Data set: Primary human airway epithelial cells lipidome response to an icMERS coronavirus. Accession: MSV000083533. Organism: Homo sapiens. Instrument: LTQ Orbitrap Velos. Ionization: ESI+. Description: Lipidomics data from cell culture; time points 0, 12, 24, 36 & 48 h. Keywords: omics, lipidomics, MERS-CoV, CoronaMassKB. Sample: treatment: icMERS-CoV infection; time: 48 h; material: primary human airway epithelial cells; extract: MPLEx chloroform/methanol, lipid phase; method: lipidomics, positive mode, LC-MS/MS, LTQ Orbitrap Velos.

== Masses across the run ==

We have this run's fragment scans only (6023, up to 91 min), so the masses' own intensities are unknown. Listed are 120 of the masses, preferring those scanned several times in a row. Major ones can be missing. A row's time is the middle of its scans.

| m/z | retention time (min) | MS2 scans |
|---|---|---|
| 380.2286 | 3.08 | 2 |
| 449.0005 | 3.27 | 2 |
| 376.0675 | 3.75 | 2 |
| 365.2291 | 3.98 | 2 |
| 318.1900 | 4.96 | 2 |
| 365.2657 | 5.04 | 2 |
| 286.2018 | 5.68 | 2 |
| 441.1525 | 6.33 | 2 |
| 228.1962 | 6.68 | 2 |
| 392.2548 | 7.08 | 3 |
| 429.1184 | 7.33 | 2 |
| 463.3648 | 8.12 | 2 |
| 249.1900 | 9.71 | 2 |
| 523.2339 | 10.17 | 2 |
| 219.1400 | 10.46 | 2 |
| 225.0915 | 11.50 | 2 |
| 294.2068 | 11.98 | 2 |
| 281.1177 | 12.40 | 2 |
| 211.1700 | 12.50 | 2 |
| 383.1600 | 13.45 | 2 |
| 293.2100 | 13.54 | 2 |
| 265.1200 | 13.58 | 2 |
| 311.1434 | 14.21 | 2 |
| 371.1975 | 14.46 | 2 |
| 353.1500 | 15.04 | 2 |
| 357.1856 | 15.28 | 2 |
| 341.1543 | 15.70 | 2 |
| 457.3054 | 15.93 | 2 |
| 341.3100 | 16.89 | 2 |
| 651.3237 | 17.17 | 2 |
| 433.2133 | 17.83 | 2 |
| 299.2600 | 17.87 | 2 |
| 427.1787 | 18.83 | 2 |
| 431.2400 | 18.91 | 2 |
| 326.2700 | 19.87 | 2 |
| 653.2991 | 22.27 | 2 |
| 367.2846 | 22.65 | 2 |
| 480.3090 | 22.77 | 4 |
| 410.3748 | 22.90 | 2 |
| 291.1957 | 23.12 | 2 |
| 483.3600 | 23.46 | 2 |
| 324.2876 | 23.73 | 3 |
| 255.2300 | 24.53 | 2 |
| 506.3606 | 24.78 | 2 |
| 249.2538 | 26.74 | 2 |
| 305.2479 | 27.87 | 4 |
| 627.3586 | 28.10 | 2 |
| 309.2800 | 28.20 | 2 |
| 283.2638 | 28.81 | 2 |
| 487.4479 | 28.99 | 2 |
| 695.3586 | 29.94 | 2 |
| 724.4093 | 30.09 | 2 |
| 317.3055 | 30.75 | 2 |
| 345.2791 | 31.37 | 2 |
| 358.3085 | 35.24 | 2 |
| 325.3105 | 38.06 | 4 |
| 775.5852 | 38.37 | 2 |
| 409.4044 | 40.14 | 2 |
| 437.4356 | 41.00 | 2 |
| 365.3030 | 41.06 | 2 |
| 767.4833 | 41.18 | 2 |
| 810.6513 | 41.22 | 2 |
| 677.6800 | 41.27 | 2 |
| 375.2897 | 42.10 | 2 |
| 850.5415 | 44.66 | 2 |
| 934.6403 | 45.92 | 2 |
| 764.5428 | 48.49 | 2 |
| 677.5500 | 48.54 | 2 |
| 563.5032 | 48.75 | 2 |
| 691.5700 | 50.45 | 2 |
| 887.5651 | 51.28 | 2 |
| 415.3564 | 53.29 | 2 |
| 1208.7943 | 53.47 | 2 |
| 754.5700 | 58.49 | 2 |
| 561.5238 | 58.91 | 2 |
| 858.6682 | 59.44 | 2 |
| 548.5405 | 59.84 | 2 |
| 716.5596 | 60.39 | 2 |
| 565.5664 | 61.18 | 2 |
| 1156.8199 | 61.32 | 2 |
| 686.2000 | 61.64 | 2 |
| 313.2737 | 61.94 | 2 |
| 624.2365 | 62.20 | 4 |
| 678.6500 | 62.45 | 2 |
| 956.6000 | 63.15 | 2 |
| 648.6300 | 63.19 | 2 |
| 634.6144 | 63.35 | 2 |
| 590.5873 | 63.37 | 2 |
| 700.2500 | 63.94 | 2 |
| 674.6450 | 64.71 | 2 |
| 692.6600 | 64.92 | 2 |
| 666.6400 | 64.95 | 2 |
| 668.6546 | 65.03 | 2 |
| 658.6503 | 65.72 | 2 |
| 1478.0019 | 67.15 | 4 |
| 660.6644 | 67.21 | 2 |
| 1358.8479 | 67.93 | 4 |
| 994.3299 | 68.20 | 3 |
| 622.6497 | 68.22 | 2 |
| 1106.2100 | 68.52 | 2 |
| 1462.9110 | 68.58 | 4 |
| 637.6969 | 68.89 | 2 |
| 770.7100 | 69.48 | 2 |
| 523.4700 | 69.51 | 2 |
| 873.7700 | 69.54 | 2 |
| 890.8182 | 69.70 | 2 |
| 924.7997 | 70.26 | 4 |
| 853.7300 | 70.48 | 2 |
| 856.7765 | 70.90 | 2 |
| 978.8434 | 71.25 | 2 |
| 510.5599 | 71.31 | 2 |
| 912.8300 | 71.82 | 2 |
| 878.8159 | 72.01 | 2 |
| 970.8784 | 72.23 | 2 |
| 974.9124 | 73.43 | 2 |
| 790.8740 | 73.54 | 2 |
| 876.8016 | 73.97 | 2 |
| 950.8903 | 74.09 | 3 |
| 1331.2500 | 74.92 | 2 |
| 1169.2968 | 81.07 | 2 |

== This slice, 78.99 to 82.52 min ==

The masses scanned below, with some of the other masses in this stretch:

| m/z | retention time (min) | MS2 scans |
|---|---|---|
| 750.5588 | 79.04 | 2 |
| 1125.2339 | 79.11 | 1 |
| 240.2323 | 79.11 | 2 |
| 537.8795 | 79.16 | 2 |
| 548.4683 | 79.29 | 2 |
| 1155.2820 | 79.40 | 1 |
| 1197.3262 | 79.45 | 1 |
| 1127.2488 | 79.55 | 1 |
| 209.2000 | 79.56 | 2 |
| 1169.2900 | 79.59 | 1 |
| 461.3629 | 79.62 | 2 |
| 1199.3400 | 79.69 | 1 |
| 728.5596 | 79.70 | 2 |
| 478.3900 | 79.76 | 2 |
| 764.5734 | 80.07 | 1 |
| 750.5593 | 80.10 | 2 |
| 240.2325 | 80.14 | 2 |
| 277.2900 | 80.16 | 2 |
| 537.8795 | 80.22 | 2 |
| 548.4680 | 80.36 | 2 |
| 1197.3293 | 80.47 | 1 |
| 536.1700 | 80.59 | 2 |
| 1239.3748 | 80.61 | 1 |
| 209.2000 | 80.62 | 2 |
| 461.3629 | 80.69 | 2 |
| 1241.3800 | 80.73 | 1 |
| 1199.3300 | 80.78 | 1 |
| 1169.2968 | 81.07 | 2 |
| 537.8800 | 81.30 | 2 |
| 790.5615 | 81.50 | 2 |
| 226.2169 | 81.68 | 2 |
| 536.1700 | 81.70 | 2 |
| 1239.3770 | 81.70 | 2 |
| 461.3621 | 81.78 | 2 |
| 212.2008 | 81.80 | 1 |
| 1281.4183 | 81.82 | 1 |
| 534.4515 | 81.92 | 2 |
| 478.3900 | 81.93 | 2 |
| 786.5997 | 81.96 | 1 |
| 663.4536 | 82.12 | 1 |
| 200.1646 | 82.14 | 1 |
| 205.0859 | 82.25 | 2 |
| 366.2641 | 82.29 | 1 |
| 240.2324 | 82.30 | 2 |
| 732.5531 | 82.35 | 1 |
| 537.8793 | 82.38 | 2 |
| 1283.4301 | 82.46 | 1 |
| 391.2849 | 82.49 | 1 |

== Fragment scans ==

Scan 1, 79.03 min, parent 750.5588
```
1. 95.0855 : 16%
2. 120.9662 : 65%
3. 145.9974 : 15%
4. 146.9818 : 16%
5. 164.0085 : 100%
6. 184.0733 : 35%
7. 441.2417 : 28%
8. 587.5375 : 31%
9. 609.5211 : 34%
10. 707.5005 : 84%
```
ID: Fragments with one fitting formula: 95.0855 C7H11+.

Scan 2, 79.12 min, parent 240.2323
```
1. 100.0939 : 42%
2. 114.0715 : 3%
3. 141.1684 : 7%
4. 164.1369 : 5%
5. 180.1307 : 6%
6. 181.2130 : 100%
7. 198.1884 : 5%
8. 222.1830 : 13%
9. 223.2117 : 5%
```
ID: Best ion formula, uncertain: C15H30NO+. A better scan would help confirm this. Some main peaks are unassigned, so the spectrum may be mixed.

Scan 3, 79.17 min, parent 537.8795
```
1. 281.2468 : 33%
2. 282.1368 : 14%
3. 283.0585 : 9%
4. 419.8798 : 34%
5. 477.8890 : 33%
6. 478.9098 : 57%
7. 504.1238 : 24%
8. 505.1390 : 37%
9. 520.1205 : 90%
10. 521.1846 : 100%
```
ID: Likely inorganic or metal-containing ion. A better scan would help confirm this. Estimated probability 0.78.

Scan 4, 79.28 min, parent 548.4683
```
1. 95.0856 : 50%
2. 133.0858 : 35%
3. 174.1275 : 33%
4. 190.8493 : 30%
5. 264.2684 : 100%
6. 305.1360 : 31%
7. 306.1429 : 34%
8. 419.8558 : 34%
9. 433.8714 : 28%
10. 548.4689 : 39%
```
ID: Best ion formula, uncertain: C34H62NO4+.

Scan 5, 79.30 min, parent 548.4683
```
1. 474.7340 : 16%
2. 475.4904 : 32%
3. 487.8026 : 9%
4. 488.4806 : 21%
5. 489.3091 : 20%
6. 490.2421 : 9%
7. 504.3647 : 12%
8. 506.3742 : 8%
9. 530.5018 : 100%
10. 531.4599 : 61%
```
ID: Best ion formula, uncertain: C34H62NO4+.

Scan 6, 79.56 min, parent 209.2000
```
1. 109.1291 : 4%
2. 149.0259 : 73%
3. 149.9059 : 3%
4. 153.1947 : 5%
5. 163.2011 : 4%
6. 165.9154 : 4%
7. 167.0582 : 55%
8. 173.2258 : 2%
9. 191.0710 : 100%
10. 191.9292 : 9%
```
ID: Ion formula C13H25N2+; adduct and structure open. A better scan would help confirm this. Some main peaks are unassigned, so the spectrum may be mixed.

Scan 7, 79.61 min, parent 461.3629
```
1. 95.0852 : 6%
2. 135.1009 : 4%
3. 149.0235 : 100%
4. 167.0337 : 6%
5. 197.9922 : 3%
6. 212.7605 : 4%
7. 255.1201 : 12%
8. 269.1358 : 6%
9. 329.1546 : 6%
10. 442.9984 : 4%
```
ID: Likely formula C29H48O4 ([M+H]+, ion C29H49O4+). Estimated probability 0.87.
Chance of each structure for C29H48O4 [M+H]+:
  1-O-decyl 2-O-undecyl benzene-1,2-dicarboxylate, CCCCCCCCCCCOC(=O)c1ccccc1C(=O)OCCCCCCCCCC 0.16
  2-henicosoxycarbonylbenzoic acid, CCCCCCCCCCCCCCCCCCCCCOC(=O)c1ccccc1C(=O)O 0.10
  2-O-heptan-2-yl 1-O-tetradecyl benzene-1,2-dicarboxylate, CCCCCCCCCCCCCCOC(=O)c1ccccc1C(=O)OC(C)CCCCC 0.03
  none of these 0.71
Peaks:
  167.0337: C8H7O4+
  149.0235: C8H5O3+
  95.0852: C7H11+

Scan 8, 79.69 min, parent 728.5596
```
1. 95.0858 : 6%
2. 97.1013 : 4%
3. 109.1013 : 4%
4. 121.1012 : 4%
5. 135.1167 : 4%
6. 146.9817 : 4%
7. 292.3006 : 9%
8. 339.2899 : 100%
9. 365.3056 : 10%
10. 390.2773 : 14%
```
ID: Likely formula C41H78NO7P ([M+H]+, ion C41H79NO7P+). Estimated probability 0.96. Class: Glycerophospholipids.
Peaks:
  390.2773: C20H41NO4P+
  365.3056: C23H41O3+
  339.2899: C21H39O3+
  292.3006: C20H38N+
  135.1167: C10H15+
  95.0858: C7H11+

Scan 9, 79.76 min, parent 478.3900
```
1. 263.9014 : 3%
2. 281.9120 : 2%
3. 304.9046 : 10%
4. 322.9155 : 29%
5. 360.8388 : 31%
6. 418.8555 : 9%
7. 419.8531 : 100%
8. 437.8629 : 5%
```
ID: Best ion formula, uncertain: C29H52NO4+. A better scan would help confirm this. Some main peaks are unassigned, so the spectrum may be mixed.

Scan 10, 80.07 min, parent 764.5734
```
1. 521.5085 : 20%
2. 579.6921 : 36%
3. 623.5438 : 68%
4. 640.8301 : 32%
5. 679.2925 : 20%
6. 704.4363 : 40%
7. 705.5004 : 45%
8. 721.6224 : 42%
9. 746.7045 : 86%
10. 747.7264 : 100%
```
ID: Precursor loses C3H9N to 705.5004.

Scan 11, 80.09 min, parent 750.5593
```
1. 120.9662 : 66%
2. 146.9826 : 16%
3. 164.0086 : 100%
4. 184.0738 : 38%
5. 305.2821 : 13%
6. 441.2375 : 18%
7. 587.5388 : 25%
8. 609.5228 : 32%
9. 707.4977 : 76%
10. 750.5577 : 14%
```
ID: Not annotated.

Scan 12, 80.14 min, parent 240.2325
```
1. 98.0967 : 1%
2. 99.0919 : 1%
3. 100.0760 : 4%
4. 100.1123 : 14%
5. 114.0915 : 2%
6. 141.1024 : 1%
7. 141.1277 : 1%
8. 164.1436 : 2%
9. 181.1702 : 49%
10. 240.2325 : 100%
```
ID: Best ion formula, uncertain: C15H30NO+.

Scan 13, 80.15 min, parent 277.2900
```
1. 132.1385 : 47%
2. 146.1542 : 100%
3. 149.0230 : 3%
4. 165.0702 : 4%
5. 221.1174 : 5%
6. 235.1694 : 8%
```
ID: No confident match or formula.

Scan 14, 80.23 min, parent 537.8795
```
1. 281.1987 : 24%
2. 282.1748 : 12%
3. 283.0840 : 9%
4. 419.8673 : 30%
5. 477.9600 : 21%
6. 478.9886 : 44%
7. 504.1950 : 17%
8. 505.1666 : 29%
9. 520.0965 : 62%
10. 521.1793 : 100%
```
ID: Likely inorganic or metal-containing ion. A better scan would help confirm this. Estimated probability 0.78.

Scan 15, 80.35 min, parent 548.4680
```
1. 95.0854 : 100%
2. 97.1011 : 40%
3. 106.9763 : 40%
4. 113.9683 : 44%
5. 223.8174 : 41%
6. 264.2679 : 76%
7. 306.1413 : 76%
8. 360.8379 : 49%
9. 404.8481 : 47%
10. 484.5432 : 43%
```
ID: Best ion formula, uncertain: C34H62NO4+.

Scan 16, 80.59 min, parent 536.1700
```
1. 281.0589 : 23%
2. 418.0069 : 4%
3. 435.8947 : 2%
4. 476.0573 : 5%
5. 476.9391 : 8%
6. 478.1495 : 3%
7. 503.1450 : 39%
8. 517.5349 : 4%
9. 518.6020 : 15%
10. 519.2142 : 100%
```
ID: Likely siloxane background ion. A better scan would help confirm this. Estimated probability 0.93.

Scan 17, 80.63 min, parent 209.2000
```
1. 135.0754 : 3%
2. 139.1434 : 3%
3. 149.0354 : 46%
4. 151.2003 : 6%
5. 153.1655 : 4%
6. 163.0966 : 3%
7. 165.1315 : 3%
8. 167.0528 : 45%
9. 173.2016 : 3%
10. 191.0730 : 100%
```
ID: Ion formula C13H25N2+; adduct and structure open. A better scan would help confirm this. Some main peaks are unassigned, so the spectrum may be mixed.

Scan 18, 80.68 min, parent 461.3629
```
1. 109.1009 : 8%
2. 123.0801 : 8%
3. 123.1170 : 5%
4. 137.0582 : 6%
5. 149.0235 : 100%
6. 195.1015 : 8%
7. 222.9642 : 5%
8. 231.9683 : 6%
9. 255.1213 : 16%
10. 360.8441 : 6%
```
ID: Likely formula C29H48O4 ([M+H]+, ion C29H49O4+). A better scan would help confirm this. Estimated probability 0.91.
Chance of each structure for C29H48O4 [M+H]+:
  1-O-decyl 2-O-undecyl benzene-1,2-dicarboxylate, CCCCCCCCCCCOC(=O)c1ccccc1C(=O)OCCCCCCCCCC 0.22
  CCCCCCCCCCCCCCOC(=O)c1ccccc1C(=O)OC(C(C)C)C(C)C 0.04
  2-O-heptan-2-yl 1-O-tetradecyl benzene-1,2-dicarboxylate, CCCCCCCCCCCCCCOC(=O)c1ccccc1C(=O)OC(C)CCCCC 0.03
  1-O-decyl 2-O-(9-methyldecyl) benzene-1,2-dicarboxylate, CCCCCCCCCCOC(=O)c1ccccc1C(=O)OCCCCCCCCC(C)C 0.03
  none of these 0.68
Peaks:
  195.1015: C11H15O3+
  149.0235: C8H5O3+
  123.1170: C9H15+
  123.0801: C8H11O+
  109.1009: C8H13+

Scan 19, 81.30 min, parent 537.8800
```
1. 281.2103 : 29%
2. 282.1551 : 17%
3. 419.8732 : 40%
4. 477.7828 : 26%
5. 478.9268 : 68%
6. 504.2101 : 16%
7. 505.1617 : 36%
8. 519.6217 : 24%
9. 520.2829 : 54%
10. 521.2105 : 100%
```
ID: Likely inorganic or metal-containing ion. A better scan would help confirm this. Estimated probability 0.78.

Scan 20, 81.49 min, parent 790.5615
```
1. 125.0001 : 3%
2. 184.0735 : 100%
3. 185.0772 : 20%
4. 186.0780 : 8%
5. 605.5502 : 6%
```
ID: Likely formula C42H80NO10P ([M+H]+, ion C42H81NO10P+). Estimated probability 0.93.
Peaks:
  605.5502: C39H73O4+
  184.0735: C5H15NO4P+

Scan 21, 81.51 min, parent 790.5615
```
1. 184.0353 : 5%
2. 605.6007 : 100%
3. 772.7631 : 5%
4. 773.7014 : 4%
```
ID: Likely formula C42H80NO10P ([M+H]+, ion C42H81NO10P+). A better scan would help confirm this. Estimated probability 0.87.

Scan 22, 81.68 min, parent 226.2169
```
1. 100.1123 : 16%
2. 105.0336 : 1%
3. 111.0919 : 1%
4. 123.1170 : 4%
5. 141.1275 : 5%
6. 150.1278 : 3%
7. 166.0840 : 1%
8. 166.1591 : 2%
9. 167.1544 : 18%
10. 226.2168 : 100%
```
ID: Best ion formula, uncertain: C14H28NO+. This spectrum alone may not be enough to confirm it. Estimated probability 0.82.
Peaks:
  226.2168: C14H28NO+ precursor
  166.1591: C11H20N+
  141.1275: C9H17O+
  123.1170: C9H15+
  100.1123: C6H14N+

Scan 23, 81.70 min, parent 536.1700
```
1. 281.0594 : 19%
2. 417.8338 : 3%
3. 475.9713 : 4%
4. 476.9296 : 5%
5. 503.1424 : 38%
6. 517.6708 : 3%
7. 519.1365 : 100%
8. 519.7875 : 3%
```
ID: Likely siloxane background ion. A better scan would help confirm this. Estimated probability 0.93.

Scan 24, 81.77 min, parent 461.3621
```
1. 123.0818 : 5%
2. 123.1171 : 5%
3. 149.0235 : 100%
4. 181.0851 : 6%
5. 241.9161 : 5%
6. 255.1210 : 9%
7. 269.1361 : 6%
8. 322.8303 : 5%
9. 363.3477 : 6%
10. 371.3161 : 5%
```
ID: Best ion formula, uncertain: C29H49O4+. This spectrum alone may not be enough to confirm it. Estimated probability 0.61.
Peaks:
  371.3161: C22H43O4+
  149.0235: C8H5O3+
  123.1171: C9H15+

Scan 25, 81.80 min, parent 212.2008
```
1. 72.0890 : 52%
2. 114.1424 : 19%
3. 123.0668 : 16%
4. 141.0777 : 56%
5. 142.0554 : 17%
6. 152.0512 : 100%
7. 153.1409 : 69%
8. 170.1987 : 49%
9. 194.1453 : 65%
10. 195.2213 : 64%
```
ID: Best ion formula, uncertain: C13H26NO+. A better scan would help confirm this. Some main peaks are unassigned, so the spectrum may be mixed.

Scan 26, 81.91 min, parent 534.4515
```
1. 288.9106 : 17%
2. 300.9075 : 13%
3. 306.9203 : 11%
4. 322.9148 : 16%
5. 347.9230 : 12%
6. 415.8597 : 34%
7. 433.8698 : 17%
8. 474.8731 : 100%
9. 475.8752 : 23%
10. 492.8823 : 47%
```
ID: Best ion formula, uncertain: C33H60NO4+. A better scan would help confirm this.

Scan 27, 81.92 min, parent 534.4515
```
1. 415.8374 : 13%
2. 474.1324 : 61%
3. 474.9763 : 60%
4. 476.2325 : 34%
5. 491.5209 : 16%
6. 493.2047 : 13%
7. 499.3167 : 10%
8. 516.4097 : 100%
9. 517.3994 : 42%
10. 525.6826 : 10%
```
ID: Best ion formula, uncertain: C33H60NO4+. A better scan would help confirm this.

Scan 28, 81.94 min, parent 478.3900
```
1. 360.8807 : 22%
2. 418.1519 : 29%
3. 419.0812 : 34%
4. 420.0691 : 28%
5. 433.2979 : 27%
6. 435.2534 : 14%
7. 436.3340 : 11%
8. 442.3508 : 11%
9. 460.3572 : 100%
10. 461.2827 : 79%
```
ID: Best ion formula, uncertain: C29H52NO4+. Some main peaks are unassigned, so the spectrum may be mixed.

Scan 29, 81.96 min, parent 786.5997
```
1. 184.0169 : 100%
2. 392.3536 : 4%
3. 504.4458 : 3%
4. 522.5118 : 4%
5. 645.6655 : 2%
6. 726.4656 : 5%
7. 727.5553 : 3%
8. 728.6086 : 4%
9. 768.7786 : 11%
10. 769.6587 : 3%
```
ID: Best ion formula, uncertain: C44H85NO8P+. Estimated probability 0.60.
Peaks:
  184.0169: C7H7NO3P+

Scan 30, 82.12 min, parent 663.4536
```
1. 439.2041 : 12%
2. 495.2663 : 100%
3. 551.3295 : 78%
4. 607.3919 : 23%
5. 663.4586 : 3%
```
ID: Likely Tris(2,4-di-tert-butylphenyl)phosphate, CC(C)(C)c1ccc(OP(=O)(Oc2ccc(C(C)(C)C)cc2C(C)(C)C)Oc2ccc(C(C)(C)C)cc2C(C)(C)C)c(C(C)(C)C)c1 (C42H63O4P, [M+H]+). Estimated probability 0.80.
Chance of each structure for C42H63O4P [M+H]+:
  Tris(2,4-di-tert-butylphenyl)phosphate, CC(C)(C)c1ccc(OP(=O)(Oc2ccc(C(C)(C)C)cc2C(C)(C)C)Oc2ccc(C(C)(C)C)cc2C(C)(C)C)c(C(C)(C)C)c1 0.80
  tris(3,5-ditert-butylphenyl) phosphate, CC(C)(C)c1cc(OP(=O)(Oc2cc(C(C)(C)C)cc(C(C)(C)C)c2)Oc2cc(C(C)(C)C)cc(C(C)(C)C)c2)cc(C(C)(C)C)c1 0.04
  none of these 0.16
Peaks:
  663.4586: C42H64O4P+ precursor
  607.3919: C38H56O4P+
  551.3295: C34H48O4P+
  495.2663: C30H40O4P+
  439.2041: C26H32O4P+

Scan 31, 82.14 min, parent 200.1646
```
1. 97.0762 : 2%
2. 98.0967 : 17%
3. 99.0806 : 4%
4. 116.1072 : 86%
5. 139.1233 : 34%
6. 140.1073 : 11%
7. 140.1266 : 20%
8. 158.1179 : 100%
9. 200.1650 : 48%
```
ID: Likely formula C11H21NO2 ([M+H]+, ion C11H22NO2+). Estimated probability 0.74.
Peaks:
  200.1650: C11H22NO2+ precursor
  158.1179: C8H16NO2+
  140.1073: C8H14NO+
  116.1072: C6H14NO+
  98.0967: C6H12N+

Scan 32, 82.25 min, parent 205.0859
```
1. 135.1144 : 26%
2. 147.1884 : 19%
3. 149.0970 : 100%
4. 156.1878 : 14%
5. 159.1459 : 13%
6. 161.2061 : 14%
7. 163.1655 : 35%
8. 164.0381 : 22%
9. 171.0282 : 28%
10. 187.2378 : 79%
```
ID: Best ion formula, uncertain: C12H13O3+. Some main peaks are unassigned, so the spectrum may be mixed.

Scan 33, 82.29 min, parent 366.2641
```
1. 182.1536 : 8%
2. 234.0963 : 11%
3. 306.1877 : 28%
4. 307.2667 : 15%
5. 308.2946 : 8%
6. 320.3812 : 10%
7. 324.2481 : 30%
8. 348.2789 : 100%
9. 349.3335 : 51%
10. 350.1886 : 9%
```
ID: Best ion formula, uncertain: C21H36NO4+. A better scan would help confirm this. Some main peaks are unassigned, so the spectrum may be mixed.

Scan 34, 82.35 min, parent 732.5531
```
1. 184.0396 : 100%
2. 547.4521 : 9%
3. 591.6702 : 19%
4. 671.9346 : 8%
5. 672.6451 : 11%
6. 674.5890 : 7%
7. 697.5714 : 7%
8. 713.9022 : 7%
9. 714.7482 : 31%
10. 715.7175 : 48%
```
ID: Best ion formula, uncertain: C40H79NO8P+.

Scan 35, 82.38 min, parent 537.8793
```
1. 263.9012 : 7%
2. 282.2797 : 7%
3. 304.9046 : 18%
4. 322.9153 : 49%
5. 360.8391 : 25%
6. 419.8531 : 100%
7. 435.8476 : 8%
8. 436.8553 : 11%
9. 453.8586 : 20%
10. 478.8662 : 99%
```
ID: Likely inorganic or metal-containing ion. Estimated probability 0.80.

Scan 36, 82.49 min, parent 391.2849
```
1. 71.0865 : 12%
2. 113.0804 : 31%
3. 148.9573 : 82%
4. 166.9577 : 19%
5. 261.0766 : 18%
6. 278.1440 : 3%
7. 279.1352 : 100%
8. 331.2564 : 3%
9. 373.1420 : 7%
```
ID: Best ion formula, uncertain: C24H39O4+. A better scan would help confirm this. Some main peaks are unassigned, so the spectrum may be mixed.

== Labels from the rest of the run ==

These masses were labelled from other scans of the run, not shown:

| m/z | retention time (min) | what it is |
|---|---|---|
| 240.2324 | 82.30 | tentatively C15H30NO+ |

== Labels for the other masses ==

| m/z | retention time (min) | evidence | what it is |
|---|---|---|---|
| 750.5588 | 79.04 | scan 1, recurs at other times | no label (perhaps background, or a peak's tail) |
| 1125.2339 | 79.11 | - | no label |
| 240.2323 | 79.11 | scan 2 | tentatively C15H30NO+ (the spectrum may be mixed) |
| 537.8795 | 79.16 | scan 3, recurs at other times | probably an inorganic or metal-containing ion (perhaps background, or a peak's tail) |
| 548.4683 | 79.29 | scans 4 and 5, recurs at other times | tentatively C34H62NO4+ (perhaps background, or a peak's tail) |
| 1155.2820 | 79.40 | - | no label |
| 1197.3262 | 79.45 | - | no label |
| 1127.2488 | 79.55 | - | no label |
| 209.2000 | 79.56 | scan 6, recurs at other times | probably C13H25N2+ (the spectrum may be mixed) (perhaps background, or a peak's tail) |
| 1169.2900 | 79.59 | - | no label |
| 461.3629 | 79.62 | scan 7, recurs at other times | probably C29H48O4 [M+H]+ (perhaps background, or a peak's tail) |
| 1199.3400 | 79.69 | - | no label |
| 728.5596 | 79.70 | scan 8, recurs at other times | probably C41H78NO7P [M+H]+ (perhaps background, or a peak's tail) |
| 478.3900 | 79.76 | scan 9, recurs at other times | tentatively C29H52NO4+ (the spectrum may be mixed) (perhaps background, or a peak's tail) |
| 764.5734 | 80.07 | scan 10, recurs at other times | no label (perhaps background, or a peak's tail) |
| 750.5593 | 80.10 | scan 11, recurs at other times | no label (perhaps background, or a peak's tail) |
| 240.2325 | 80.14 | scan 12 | tentatively C15H30NO+ |
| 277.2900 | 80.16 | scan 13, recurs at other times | no label (perhaps background, or a peak's tail) |
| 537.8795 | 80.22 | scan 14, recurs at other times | probably an inorganic or metal-containing ion (perhaps background, or a peak's tail) |
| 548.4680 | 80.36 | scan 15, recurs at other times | tentatively C34H62NO4+ (perhaps background, or a peak's tail) |
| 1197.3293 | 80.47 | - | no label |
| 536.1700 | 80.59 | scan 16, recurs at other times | probably a siloxane background ion (perhaps background, or a peak's tail) |
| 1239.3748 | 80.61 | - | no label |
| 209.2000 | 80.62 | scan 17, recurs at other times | probably C13H25N2+ (the spectrum may be mixed) (perhaps background, or a peak's tail) |
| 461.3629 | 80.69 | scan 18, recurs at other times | probably C29H48O4 [M+H]+ (perhaps background, or a peak's tail) |
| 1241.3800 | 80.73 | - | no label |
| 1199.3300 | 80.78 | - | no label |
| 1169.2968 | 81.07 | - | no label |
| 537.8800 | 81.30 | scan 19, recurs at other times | probably an inorganic or metal-containing ion (perhaps background, or a peak's tail) |
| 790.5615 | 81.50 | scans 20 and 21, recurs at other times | probably C42H80NO10P [M+H]+ (perhaps background, or a peak's tail) |
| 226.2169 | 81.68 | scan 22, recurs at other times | tentatively C14H28NO+ (perhaps background, or a peak's tail) |
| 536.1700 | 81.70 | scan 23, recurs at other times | probably a siloxane background ion (perhaps background, or a peak's tail) |
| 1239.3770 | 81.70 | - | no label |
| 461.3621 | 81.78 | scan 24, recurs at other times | tentatively C29H49O4+ (perhaps background, or a peak's tail) |
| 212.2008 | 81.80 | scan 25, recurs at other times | tentatively C13H26NO+ (the spectrum may be mixed) (perhaps background, or a peak's tail) |
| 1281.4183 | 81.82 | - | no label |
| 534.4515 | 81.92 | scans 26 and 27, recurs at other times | tentatively C33H60NO4+ (perhaps background, or a peak's tail) |
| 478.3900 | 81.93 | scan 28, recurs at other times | tentatively C29H52NO4+ (the spectrum may be mixed) (perhaps background, or a peak's tail) |
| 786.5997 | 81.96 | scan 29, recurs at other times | tentatively C44H85NO8P+ (perhaps background, or a peak's tail) |
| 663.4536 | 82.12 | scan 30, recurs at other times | likely Tris(2,4-di-tert-butylphenyl)phosphate, C42H63O4P [M+H]+, usually a lab contaminant (perhaps background, or a peak's tail) |
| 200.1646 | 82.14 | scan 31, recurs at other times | probably C11H21NO2 [M+H]+ (perhaps background, or a peak's tail) |
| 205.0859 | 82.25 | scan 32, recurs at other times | tentatively C12H13O3+ (the spectrum may be mixed) (perhaps background, or a peak's tail) |
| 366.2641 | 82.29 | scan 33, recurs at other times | tentatively C21H36NO4+ (the spectrum may be mixed) (perhaps background, or a peak's tail) |
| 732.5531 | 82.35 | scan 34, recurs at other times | tentatively C40H79NO8P+ (perhaps background, or a peak's tail) |
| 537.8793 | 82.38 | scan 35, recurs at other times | probably an inorganic or metal-containing ion (perhaps background, or a peak's tail) |
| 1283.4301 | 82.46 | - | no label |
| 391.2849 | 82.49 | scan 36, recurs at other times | tentatively C24H39O4+ (the spectrum may be mixed) (perhaps background, or a peak's tail) |